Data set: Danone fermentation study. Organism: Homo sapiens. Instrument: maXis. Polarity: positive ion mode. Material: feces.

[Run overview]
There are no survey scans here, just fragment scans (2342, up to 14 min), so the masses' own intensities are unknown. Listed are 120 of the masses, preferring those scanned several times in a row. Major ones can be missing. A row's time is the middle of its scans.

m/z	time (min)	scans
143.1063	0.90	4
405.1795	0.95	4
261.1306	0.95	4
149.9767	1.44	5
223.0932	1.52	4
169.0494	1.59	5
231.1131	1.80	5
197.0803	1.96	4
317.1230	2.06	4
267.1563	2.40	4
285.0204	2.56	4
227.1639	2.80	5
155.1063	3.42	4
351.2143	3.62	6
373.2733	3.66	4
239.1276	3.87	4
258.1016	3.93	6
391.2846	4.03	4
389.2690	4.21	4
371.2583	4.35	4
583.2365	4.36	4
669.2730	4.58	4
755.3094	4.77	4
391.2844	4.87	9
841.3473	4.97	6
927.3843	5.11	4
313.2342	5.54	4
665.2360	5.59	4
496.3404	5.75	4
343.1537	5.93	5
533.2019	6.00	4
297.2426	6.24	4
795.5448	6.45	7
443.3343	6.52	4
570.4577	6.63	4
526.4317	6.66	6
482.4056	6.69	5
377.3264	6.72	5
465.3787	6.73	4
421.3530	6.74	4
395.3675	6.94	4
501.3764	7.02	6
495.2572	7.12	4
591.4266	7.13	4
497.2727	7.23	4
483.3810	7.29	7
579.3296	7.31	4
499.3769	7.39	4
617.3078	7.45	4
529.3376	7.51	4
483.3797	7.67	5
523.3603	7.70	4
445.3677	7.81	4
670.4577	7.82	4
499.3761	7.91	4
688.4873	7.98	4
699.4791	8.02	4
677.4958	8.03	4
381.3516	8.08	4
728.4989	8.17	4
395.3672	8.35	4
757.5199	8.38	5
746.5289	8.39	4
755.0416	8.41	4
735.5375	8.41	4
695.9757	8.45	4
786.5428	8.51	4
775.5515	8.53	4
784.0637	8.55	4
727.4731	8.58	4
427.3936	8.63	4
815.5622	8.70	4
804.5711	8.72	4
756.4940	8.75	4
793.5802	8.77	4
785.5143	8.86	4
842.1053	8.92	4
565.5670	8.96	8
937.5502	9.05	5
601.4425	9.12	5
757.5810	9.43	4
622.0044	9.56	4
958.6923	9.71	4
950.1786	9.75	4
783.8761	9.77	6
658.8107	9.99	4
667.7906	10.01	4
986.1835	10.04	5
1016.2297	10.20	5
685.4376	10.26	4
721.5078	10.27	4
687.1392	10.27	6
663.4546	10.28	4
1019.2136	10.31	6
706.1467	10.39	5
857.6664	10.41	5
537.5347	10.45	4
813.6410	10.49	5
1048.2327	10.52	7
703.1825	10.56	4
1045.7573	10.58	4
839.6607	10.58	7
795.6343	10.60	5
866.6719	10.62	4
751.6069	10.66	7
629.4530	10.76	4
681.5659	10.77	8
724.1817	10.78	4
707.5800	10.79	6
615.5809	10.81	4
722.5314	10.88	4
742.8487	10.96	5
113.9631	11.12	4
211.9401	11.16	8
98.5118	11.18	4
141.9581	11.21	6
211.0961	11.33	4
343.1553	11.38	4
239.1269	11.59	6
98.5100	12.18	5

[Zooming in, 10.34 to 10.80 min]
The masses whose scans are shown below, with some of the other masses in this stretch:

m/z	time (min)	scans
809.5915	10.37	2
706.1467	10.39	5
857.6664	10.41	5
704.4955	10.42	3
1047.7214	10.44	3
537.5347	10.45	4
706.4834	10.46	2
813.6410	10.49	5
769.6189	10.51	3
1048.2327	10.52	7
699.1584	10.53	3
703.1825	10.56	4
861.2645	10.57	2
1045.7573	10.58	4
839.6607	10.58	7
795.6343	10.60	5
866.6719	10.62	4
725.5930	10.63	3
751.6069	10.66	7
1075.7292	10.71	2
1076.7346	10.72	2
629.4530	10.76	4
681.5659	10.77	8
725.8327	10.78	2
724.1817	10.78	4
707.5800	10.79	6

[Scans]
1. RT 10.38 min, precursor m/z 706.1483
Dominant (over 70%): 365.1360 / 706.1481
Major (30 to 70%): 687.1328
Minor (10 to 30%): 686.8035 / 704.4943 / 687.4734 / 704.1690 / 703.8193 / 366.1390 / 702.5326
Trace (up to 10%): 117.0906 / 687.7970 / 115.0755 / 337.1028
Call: Low-mass fragments fit 117.0906 C6H13O2+, 115.0755 C6H11O2+.

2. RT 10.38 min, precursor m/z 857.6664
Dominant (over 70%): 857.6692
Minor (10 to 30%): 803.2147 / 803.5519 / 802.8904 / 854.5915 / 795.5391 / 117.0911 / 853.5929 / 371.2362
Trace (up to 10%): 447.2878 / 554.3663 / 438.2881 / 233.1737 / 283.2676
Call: Low-mass fragments fit 117.0911 C6H13O2+.

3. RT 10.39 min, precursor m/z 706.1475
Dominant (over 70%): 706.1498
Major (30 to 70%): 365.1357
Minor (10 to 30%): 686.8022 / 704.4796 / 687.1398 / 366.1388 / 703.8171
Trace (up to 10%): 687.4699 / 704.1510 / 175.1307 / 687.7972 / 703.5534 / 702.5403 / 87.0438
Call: Low-mass fragments fit 87.0438 C4H7O2+.

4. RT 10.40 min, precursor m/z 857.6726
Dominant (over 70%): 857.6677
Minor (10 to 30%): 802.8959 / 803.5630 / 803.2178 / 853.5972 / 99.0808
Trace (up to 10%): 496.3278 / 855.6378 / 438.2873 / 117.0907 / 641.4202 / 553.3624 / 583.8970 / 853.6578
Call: Low-mass fragments fit 117.0907 C6H13O2+, 99.0808 C6H11O+.

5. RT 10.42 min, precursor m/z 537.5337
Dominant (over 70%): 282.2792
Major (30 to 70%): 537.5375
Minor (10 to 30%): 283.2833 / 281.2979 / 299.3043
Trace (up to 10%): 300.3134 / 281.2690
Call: [M+H]+ of C34H68N2O2; a weak lead is N-[2-(hexadecanoylamino)ethyl]hexadecanamide, CCCCCCCCCCCCCCCC(=O)NCCNC(=O)CCCCCCCCCCCCCCC or something close to it. This scan alone may not settle the call. (p = 0.69).
Peak formulas, by exact mass:
282.2792 = C18H36NO+
299.3043 = C18H39N2O+
537.5375 = C34H69N2O2+ (precursor)

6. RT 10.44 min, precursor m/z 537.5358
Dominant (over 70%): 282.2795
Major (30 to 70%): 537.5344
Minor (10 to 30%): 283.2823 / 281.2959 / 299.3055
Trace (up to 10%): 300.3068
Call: [M+H]+ of C34H68N2O2; a weak lead is N-[2-(hexadecanoylamino)ethyl]hexadecanamide, CCCCCCCCCCCCCCCC(=O)NCCNC(=O)CCCCCCCCCCCCCCC or something close to it. (p = 0.68). Class: Fatty Acyls.
Peak formulas, by exact mass:
282.2795 = C18H36NO+
299.3055 = C18H39N2O+
537.5344 = C34H69N2O2+ (precursor)

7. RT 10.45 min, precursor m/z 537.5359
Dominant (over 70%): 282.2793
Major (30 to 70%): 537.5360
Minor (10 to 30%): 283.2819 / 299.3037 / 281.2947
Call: [M+H]+ of C34H68N2O2; a weak lead is N-[2-(hexadecanoylamino)ethyl]hexadecanamide, CCCCCCCCCCCCCCCC(=O)NCCNC(=O)CCCCCCCCCCCCCCC or something close to it. (p = 0.68). Class: Fatty Acyls.
Peak formulas, by exact mass:
281.2947 = C18H37N2+
282.2793 = C18H36NO+
537.5360 = C34H69N2O2+ (precursor)

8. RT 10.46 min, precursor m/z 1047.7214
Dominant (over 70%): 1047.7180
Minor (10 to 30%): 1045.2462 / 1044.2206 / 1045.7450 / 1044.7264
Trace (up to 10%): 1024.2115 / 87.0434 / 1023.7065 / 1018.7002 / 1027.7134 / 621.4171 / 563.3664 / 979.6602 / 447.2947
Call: Losses from the precursor: HF to 1027.7134, C5H8 to 979.6602. Low-mass fragments fit 87.0434 C4H7O2+.

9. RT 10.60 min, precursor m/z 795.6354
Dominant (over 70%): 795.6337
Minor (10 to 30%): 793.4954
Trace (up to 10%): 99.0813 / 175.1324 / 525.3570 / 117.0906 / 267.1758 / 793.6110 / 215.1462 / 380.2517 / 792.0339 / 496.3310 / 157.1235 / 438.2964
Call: Low-mass fragments fit 117.0906 C6H13O2+.

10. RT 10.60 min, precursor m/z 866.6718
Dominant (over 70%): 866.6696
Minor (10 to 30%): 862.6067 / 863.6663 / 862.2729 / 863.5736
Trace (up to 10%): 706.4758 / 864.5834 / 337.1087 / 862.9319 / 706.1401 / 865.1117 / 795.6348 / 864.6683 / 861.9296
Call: Best ion formula, uncertain: C48H93NNaO10+. Another ion of the same compound would help confirm this.

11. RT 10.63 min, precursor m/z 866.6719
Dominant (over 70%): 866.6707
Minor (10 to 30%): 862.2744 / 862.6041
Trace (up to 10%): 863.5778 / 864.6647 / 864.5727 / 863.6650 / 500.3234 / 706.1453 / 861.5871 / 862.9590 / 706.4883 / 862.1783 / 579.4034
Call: Best ion formula, uncertain: C48H93NNaO10+. Another ion of the same compound would help confirm this.

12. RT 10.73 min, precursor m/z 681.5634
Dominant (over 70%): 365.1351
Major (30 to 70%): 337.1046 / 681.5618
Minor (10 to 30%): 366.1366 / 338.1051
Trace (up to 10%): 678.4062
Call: Ranked ion formulas (unconfirmed): C39H78NaO7+, score 0.12.

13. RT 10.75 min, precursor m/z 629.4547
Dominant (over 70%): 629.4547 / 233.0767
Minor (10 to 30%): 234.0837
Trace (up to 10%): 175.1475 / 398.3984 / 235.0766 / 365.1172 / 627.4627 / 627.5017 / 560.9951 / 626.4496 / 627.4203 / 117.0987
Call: Best ion formula, uncertain: C37H61N2O6+. This scan alone may not settle the call. (p = 0.72).
Peak formulas, by exact mass:
175.1475 = C13H19+
233.0767 = C8H13N2O6+
398.3984 = C25H52NO2+
629.4547 = C37H61N2O6+ (precursor)

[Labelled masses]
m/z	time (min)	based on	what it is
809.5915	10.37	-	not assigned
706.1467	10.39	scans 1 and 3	not assigned
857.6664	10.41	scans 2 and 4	not assigned
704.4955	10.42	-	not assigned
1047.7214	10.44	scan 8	not assigned
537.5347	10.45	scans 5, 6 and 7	tentatively N-[2-(hexadecanoylamino)ethyl]hexadecanamide or an isomer, C34H68N2O2 [M+H]+, usually a lab contaminant
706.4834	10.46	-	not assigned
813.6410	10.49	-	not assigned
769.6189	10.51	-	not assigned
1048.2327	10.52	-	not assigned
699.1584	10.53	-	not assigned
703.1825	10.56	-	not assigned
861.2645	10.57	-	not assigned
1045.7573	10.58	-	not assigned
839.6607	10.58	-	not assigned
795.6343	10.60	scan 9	not assigned
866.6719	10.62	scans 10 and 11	tentatively C48H93NNaO10+
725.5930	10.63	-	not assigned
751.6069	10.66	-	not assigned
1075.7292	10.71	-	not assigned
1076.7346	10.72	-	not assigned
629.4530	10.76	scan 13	tentatively C37H61N2O6+
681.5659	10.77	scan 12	not assigned
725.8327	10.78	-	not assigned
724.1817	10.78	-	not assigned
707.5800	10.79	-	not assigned